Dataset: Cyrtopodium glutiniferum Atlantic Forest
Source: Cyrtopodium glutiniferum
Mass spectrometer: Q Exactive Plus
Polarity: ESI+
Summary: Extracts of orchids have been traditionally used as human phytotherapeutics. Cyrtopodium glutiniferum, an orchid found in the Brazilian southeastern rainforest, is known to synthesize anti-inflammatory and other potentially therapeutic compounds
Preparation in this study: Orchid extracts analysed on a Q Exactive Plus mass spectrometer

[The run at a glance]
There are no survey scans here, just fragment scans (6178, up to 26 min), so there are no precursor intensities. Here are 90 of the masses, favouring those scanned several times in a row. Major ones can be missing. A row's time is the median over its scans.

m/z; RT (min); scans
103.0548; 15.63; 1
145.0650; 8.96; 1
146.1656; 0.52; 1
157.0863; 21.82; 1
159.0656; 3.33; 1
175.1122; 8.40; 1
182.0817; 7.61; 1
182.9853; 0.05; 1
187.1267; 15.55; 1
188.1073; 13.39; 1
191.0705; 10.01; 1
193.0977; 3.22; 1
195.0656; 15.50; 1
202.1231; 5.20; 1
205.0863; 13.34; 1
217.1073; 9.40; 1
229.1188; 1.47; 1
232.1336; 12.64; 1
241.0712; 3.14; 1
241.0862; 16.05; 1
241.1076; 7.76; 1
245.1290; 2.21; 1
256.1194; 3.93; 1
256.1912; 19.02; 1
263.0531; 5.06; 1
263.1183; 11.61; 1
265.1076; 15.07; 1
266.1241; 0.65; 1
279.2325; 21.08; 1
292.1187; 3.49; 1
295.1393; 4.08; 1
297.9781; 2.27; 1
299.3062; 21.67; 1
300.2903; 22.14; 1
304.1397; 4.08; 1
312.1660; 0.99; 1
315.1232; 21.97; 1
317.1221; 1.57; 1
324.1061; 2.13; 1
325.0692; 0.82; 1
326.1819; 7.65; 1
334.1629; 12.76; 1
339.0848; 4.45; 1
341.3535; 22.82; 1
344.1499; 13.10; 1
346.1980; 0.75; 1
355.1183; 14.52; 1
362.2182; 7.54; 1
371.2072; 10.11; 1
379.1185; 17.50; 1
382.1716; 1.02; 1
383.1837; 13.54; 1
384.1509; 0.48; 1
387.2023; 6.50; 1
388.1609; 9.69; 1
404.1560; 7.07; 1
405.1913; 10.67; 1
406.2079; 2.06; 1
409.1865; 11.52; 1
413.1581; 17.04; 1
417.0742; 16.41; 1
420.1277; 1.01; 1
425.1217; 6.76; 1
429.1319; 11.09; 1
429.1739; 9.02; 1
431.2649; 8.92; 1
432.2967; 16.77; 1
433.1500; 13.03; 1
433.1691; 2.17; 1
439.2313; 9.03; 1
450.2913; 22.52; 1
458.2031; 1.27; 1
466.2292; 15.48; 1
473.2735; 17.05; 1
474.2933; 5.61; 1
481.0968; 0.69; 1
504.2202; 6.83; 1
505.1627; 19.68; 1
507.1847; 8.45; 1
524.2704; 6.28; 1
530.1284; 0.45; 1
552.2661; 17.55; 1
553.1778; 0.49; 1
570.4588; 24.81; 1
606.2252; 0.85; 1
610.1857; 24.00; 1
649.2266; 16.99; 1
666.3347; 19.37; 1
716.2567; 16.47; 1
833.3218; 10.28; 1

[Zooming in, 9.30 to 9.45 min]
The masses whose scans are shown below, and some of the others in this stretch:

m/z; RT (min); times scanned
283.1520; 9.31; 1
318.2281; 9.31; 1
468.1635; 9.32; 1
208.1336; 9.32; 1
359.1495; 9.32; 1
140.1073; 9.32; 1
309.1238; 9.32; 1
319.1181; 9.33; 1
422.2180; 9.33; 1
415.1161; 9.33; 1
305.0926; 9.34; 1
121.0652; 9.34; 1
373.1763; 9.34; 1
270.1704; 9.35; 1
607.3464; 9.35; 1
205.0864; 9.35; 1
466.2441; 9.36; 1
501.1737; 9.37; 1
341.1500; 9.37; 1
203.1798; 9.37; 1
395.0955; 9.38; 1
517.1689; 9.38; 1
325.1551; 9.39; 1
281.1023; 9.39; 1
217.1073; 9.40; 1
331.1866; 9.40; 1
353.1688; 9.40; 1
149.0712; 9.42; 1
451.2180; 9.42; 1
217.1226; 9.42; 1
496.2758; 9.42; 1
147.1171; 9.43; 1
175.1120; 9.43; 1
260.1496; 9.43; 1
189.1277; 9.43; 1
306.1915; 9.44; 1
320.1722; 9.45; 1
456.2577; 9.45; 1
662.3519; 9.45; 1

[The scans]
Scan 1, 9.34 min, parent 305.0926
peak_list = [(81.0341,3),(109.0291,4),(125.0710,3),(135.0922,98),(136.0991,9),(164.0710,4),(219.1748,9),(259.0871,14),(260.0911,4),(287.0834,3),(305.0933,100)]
Ion formula probably C18H13N2O3+.

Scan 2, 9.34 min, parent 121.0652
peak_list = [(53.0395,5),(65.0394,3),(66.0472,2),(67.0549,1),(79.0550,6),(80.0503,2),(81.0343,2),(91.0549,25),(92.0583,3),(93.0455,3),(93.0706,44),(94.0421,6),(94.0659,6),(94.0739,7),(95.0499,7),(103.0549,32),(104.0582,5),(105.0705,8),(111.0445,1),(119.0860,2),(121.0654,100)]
Composition C8H9O+; not identified further. Confidence 1.00. Likely class: Benzene and substituted derivatives.
Peak formulas, by exact mass:
  121.0654 = C8H9O+ precursor
  103.0549 = C8H7+
  95.0499 = C6H7O+
  94.0421 = C6H6O+•
  93.0706 = C7H9+
  91.0549 = C7H7+
  81.0343 = C5H5O+
  79.0550 = C6H7+
  65.0394 = C5H5+
  53.0395 = C4H5+

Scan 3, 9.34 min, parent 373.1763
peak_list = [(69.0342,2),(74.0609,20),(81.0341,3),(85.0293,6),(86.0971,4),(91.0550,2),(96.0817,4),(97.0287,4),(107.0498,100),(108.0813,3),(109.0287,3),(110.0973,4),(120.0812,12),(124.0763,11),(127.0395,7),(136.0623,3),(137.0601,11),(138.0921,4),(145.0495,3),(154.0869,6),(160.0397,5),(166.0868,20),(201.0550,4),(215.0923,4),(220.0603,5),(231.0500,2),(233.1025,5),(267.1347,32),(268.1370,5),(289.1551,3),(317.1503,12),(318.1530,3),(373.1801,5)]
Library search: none. Candidate ion formulas, none certain: C20H25N2O5+ 0.59. If right, neutral C20H24N2O5, [M+H]+. If C20H25N2O5+: peaks explained: 267.1347 C13H19N2O4+, 215.0923 C10H15O5+, 201.0550 C12H9O3+, 166.0868 C9H12NO2+, 160.0397 C9H6NO2+, 154.0869 C8H12NO2+, 137.0601 C8H9O2+, 127.0395 C6H7O3+, 124.0763 C7H10NO+, 120.0812 C8H10N+, 110.0973 C7H12N+, 107.0498 C7H7O+, 97.0287 C5H5O2+, 85.0293 C4H5O2+, 74.0609 C3H8NO+.

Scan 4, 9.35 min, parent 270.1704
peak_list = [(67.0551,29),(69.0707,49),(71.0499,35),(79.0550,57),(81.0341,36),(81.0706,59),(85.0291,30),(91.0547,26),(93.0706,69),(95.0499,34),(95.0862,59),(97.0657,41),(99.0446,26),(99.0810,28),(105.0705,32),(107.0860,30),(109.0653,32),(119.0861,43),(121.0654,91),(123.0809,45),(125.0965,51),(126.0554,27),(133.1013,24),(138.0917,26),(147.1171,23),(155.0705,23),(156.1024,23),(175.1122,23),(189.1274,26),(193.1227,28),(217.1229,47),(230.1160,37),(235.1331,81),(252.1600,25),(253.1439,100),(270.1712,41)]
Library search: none. No confident formula. Neutral losses: NH3 to 253.1439, H2O to 252.1600, H2O + NH3 to 235.1331. Fragments with one fitting formula: 156.1024 C8H14NO2+, 138.0917 C8H12NO+, 126.0554 C6H8NO2+, 125.0965 C8H13O+, 123.0809 C8H11O+, 121.0654 C8H9O+, 119.0861 C9H11+, 109.0653 C7H9O+, 107.0860 C8H11+, 105.0705 C8H9+, 99.0810 C6H11O+, 99.0446 C5H7O2+, 97.0657 C6H9O+, 95.0862 C7H11+, 95.0499 C6H7O+, 93.0706 C7H9+, 91.0547 C7H7+, 85.0291 C4H5O2+, 81.0706 C6H9+, 81.0341 C5H5O+, 79.0550 C6H7+, 71.0499 C4H7O+, 69.0707 C5H9+.

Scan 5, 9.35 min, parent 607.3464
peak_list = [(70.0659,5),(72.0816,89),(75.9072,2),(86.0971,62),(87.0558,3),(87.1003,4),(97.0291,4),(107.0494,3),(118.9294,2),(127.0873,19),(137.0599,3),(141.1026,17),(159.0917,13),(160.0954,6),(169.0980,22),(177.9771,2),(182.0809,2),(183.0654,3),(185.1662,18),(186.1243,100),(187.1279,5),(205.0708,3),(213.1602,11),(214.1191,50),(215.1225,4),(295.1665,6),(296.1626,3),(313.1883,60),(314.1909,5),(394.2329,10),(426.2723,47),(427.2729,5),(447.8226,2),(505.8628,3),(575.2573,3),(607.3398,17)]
C29H47N6O8+; most likely C29H46N6O8 as [M+H]+. No structure assigned. Confidence 0.99. Likely class: Carboxylic acids and derivatives.
Peak formulas, by exact mass:
  426.2723 = C20H36N5O5+
  295.1665 = C15H23N2O4+
  214.1191 = C9H16N3O3+
  213.1602 = C11H21N2O2+
  186.1243 = C8H16N3O2+
  185.1662 = C10H21N2O+
  169.0980 = C8H13N2O2+
  159.0917 = C10H11N2+
  141.1026 = C7H13N2O+
  127.0873 = C6H11N2O+
  86.0971 = C5H12N+
  72.0816 = C4H10N+
  70.0659 = C4H8N+

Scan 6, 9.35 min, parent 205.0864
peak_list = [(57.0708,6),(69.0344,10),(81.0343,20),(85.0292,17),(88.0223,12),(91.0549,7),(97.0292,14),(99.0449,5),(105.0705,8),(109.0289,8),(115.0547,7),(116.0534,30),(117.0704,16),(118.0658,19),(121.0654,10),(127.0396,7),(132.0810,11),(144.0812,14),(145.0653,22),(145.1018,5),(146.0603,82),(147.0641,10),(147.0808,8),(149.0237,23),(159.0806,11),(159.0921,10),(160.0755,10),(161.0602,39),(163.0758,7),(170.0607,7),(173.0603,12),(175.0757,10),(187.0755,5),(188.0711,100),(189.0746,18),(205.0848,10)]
Ion formula probably C12H13O3+. Much of the strong signal is not assigned to this ion.

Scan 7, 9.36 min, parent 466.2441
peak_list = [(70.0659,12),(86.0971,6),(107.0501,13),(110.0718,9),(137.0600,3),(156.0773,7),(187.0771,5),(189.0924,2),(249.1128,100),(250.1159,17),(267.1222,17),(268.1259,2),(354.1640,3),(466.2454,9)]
Ion formula probably C24H36NO8+. Confidence 0.51.
Peak formulas, by exact mass:
  466.2454 = C24H36NO8+ precursor
  249.1128 = C14H17O4+
  187.0771 = C12H11O2+
  107.0501 = C7H7O+
  86.0971 = C5H12N+
  70.0659 = C4H8N+

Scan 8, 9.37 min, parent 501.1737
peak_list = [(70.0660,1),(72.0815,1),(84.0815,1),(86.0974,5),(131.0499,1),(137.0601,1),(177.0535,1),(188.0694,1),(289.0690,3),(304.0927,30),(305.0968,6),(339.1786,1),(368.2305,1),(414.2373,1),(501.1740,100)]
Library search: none. Candidate ion formulas, none certain: C21H29N2O12+ 0.08.

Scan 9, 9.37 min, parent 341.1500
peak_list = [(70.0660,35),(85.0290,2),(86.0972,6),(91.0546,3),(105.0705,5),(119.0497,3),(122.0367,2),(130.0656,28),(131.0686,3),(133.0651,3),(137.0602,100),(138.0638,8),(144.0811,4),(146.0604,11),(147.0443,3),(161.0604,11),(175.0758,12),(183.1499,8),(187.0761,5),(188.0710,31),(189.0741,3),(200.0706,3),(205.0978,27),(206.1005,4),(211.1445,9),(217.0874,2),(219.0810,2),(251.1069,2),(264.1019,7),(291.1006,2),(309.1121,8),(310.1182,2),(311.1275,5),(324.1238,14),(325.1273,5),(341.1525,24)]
Likely COc1cc(CNC(Cc2c[nH]c3ccccc23)C(=O)O)ccc1O or a close isomer (C19H20N2O4, [M+H]+). Confidence 0.87. Likely class: Carboxylic acids and derivatives.
Chance of each structure for C19H20N2O4 [M+H]+:
  COc1cc(CNC(Cc2c[nH]c3ccccc23)C(=O)O)ccc1O 29%
  COc1ccc(CNC(Cc2c[nH]c3ccccc23)C(=O)O)cc1O (in silico) 3%
  not listed 68%
Peak formulas, by exact mass:
  341.1525 = C19H21N2O4+ precursor
  324.1238 = C19H18NO4+
  205.0978 = C11H13N2O2+
  188.0710 = C11H10NO2+
  187.0761 = C12H11O2+
  175.0758 = C11H11O2+
  161.0604 = C10H9O2+
  146.0604 = C9H8NO+
  137.0602 = C8H9O2+
  130.0656 = C9H8N+
  105.0705 = C8H9+
  86.0972 = C5H12N+
  70.0660 = C4H8N+

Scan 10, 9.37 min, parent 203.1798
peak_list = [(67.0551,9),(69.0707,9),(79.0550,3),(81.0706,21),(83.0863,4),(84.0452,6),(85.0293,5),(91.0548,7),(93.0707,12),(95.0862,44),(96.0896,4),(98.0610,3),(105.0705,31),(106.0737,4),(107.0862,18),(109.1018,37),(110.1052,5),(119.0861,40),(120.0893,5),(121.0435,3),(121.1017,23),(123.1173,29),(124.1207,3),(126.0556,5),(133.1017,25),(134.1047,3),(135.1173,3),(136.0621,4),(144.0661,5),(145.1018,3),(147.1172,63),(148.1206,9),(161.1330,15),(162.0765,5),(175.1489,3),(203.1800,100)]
Composition C15H23+; not identified further. Confidence 1.00.
Peak formulas, by exact mass:
  203.1800 = C15H23+ precursor
  175.1489 = C13H19+
  161.1330 = C12H17+
  147.1172 = C11H15+
  145.1018 = C11H13+
  135.1173 = C10H15+
  133.1017 = C10H13+
  123.1173 = C9H15+
  121.1017 = C9H13+
  119.0861 = C9H11+
  109.1018 = C8H13+
  107.0862 = C8H11+
  105.0705 = C8H9+
  95.0862 = C7H11+
  93.0707 = C7H9+
  91.0548 = C7H7+
  83.0863 = C6H11+
  81.0706 = C6H9+
  79.0550 = C6H7+
  69.0707 = C5H9+
  67.0551 = C5H7+

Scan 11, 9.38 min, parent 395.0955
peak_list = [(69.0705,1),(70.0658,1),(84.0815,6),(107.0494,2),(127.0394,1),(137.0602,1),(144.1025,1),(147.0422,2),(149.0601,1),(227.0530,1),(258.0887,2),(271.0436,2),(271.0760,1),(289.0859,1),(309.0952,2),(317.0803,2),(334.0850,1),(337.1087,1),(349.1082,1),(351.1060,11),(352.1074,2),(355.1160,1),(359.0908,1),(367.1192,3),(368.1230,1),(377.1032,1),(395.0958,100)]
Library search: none. No confident formula. Neutral losses: CO2 to 351.1060, C3H2O3 to 309.0952. Fragments with one fitting formula: 144.1025 C7H14NO2+, 127.0394 C6H7O3+, 107.0494 C7H7O+, 84.0815 C5H10N+, 70.0658 C4H8N+, 69.0705 C5H9+.

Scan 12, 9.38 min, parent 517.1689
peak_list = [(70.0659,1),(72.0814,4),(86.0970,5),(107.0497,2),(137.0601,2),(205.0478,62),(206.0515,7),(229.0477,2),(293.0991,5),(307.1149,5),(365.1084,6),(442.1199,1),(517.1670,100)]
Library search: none. Candidate ion formulas, none certain: C22H33N2O8S2+ 0.10. Fragments with one fitting formula: 86.0970 C5H12N+, 72.0814 C4H10N+.

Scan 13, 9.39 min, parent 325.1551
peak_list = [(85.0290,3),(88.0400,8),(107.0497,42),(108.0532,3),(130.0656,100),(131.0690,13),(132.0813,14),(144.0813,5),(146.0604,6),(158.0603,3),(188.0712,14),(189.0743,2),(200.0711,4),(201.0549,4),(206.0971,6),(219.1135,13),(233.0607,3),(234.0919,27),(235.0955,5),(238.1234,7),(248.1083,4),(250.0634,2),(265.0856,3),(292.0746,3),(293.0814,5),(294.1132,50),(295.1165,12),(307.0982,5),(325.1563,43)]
C19H21N2O3+; most likely C19H20N2O3 as [M+H]+. No structure assigned. Confidence 0.82.
Peak formulas, by exact mass:
  325.1563 = C19H21N2O3+ precursor
  294.1132 = C18H16NO3+
  238.1234 = C16H16NO+
  234.0919 = C16H12NO+
  219.1135 = C12H15N2O2+
  206.0971 = C15H12N+
  200.0711 = C12H10NO2+
  188.0712 = C11H10NO2+
  146.0604 = C9H8NO+
  144.0813 = C10H10N+
  132.0813 = C9H10N+
  130.0656 = C9H8N+
  107.0497 = C7H7O+
  88.0400 = C3H6NO2+

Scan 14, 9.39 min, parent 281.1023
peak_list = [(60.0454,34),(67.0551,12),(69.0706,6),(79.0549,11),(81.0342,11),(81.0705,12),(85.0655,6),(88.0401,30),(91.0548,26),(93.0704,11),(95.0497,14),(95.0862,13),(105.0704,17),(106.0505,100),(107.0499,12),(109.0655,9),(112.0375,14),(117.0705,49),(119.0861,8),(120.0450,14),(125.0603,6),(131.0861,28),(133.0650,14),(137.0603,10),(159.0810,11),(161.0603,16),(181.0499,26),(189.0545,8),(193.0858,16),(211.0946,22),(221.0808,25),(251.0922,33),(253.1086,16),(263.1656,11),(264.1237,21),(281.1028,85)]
Composition C14H17O6+; not identified further. This scan alone may not settle the call. Confidence 0.97.
Chance of each structure for C14H16O6 [M+H]+:
  COC(=O)C1=C2COCC2C2=C(COC2)C1C(=O)OC 6%
  Zhepeiresinol, COc1cc(C2OCC3C(=O)OCC32)cc(OC)c1O 5%
  not listed 89%
Peak formulas, by exact mass:
  281.1028 = C14H17O6+ precursor
  253.1086 = C13H17O5+
  251.0922 = C13H15O5+
  181.0499 = C9H9O4+
  161.0603 = C10H9O2+
  159.0810 = C11H11O+
  137.0603 = C8H9O2+
  133.0650 = C9H9O+
  131.0861 = C10H11+
  125.0603 = C7H9O2+
  119.0861 = C9H11+
  117.0705 = C9H9+
  109.0655 = C7H9O+
  107.0499 = C7H7O+
  105.0704 = C8H9+
  95.0862 = C7H11+
  95.0497 = C6H7O+
  93.0704 = C7H9+
  91.0548 = C7H7+
  85.0655 = C5H9O+
  81.0705 = C6H9+
  81.0342 = C5H5O+
  79.0549 = C6H7+
  69.0706 = C5H9+
  67.0551 = C5H7+

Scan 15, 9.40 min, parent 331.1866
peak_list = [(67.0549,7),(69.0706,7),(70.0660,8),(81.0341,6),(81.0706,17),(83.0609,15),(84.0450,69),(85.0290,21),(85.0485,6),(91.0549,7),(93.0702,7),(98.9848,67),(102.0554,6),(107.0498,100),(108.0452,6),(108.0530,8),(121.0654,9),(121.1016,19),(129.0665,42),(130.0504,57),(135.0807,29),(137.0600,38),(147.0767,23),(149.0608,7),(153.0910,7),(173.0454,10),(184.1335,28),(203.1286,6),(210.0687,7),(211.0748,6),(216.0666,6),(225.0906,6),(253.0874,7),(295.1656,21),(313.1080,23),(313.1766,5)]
C15H27N2O6+; most likely C15H26N2O6 as [M+H]+. No structure assigned. Confidence 0.98. Likely class: Carboxylic acids and derivatives.
Chance of each structure for C15H26N2O6 [M+H]+:
  NC(=O)CCC(NC(=O)CCCCCCCCC(=O)O)C(=O)O (in silico) 12%
  not listed 88%
Peak formulas, by exact mass:
  313.1766 = C15H25N2O5+
  203.1286 = C10H19O4+
  184.1335 = C10H18NO2+
  173.0454 = C7H9O5+
  153.0910 = C9H13O2+
  149.0608 = C9H9O2+
  147.0767 = C5H11N2O3+
  137.0600 = C8H9O2+
  135.0807 = C9H11O+
  130.0504 = C5H8NO3+
  129.0665 = C5H9N2O2+
  121.1016 = C9H13+
  121.0654 = C8H9O+
  108.0452 = C6H6NO+
  107.0498 = C7H7O+
  102.0554 = C4H8NO2+
  93.0702 = C7H9+
  91.0549 = C7H7+
  85.0290 = C4H5O2+
  84.0450 = C4H6NO+
  83.0609 = C4H7N2+
  81.0706 = C6H9+
  81.0341 = C5H5O+
  70.0660 = C4H8N+
  69.0706 = C5H9+
  67.0549 = C5H7+

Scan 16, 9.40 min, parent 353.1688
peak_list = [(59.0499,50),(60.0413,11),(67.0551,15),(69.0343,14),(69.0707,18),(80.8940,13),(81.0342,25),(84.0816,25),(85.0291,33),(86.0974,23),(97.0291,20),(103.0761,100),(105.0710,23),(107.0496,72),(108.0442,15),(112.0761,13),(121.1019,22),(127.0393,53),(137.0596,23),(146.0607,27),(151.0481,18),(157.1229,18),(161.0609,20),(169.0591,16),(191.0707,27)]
Elutes with scan 15, and the two masses fit one molecule, C15H26N2O6, as [M+H]+ there and [M+Na]+ here. Going by this scan only: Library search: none. No confident formula. Fragments with one fitting formula: 157.1229 C9H17O2+, 127.0393 C6H7O3+, 121.1019 C9H13+, 112.0761 C6H10NO+, 107.0496 C7H7O+, 103.0761 C5H11O2+, 97.0291 C5H5O2+, 86.0974 C5H12N+, 85.0291 C4H5O2+, 84.0816 C5H10N+, 81.0342 C5H5O+, 69.0707 C5H9+, 69.0343 C4H5O+, 67.0551 C5H7+, 59.0499 C3H7O+.

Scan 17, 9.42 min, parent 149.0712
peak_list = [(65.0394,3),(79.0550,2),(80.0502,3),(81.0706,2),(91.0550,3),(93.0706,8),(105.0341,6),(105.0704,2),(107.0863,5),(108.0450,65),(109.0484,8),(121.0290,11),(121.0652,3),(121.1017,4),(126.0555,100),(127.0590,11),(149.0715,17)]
Ion formula probably C8H9N2O+.

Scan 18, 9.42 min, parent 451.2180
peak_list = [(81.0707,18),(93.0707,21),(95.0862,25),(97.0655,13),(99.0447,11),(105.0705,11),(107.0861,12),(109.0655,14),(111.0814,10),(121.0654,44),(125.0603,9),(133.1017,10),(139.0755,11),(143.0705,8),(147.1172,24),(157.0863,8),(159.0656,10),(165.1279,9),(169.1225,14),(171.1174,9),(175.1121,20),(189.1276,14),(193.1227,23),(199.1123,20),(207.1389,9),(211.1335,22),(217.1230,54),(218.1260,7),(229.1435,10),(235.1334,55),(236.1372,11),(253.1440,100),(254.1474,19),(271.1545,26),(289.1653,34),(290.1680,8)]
C20H35O11+; most likely C20H34O11 as [M+H]+. No structure assigned. Confidence 0.98.
Chance of each structure for C20H34O11 [M+H]+:
  CC(CC=CCC(C)C(CC(=O)O)OC1OC(CO)C(O)C(O)C1O)C(O)CC(=O)O 24%
  not listed 76%
Peak formulas, by exact mass:
  289.1653 = C14H25O6+
  271.1545 = C14H23O5+
  253.1440 = C14H21O4+
  235.1334 = C14H19O3+
  217.1230 = C14H17O2+
  211.1335 = C12H19O3+
  207.1389 = C13H19O2+
  199.1123 = C14H15O+
  193.1227 = C12H17O2+
  189.1276 = C13H17O+
  175.1121 = C12H15O+
  171.1174 = C13H15+
  169.1225 = C10H17O2+
  165.1279 = C11H17O+
  159.0656 = C7H11O4+
  157.0863 = C8H13O3+
  147.1172 = C11H15+
  143.0705 = C7H11O3+
  139.0755 = C8H11O2+
  133.1017 = C10H13+
  125.0603 = C7H9O2+
  121.0654 = C8H9O+
  111.0814 = C7H11O+
  109.0655 = C7H9O+
  107.0861 = C8H11+
  105.0705 = C8H9+
  99.0447 = C5H7O2+
  97.0655 = C6H9O+
  95.0862 = C7H11+
  93.0707 = C7H9+
  81.0707 = C6H9+

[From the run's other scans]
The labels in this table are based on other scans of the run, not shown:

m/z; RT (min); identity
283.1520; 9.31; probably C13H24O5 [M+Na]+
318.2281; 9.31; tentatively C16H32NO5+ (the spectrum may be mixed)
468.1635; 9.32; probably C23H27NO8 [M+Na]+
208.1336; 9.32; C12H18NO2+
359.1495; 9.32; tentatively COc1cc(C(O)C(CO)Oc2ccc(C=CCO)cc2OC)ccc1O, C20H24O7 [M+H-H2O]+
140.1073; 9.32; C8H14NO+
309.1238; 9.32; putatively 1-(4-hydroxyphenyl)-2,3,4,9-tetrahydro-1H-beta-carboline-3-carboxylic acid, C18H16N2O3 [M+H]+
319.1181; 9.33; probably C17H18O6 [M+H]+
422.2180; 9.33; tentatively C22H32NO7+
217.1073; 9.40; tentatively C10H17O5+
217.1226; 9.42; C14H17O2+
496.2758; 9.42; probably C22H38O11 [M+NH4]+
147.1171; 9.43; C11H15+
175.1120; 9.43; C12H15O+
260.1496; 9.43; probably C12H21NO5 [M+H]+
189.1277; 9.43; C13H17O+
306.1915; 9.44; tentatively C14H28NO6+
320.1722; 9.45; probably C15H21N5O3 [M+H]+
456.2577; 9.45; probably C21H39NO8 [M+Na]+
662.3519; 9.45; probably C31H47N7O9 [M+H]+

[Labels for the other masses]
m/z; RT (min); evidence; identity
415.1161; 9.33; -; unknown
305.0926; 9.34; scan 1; tentatively C18H13N2O3+
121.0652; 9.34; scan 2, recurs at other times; C8H9O+ (perhaps background, or a peak's tail)
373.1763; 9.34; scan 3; unknown
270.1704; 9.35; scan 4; unknown
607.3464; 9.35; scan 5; probably C29H46N6O8 [M+H]+
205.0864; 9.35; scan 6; tentatively C12H13O3+ (the spectrum may be mixed)
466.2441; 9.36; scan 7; tentatively C24H36NO8+
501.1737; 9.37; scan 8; unknown
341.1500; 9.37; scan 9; likely COc1cc(CNC(Cc2c[nH]c3ccccc23)C(=O)O)ccc1O or an isomer, C19H20N2O4 [M+H]+
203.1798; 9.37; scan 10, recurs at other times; C15H23+ (perhaps background, or a peak's tail)
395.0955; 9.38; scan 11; unknown
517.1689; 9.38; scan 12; unknown
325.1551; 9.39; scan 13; probably C19H20N2O3 [M+H]+
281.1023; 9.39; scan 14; probably C14H17O6+
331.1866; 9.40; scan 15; probably C15H26N2O6 [M+H]+
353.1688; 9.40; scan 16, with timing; probably [M+Na]+ of the molecule that gives 331.1866 (C15H26N2O6)
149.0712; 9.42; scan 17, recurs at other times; tentatively C8H9N2O+ (perhaps background, or a peak's tail)
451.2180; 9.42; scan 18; probably C20H34O11 [M+H]+

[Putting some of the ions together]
- At 9.40 min, 2 masses probably come from one molecule, C15H26N2O6: 331.1866 [M+H]+ and 353.1688 [M+Na]+.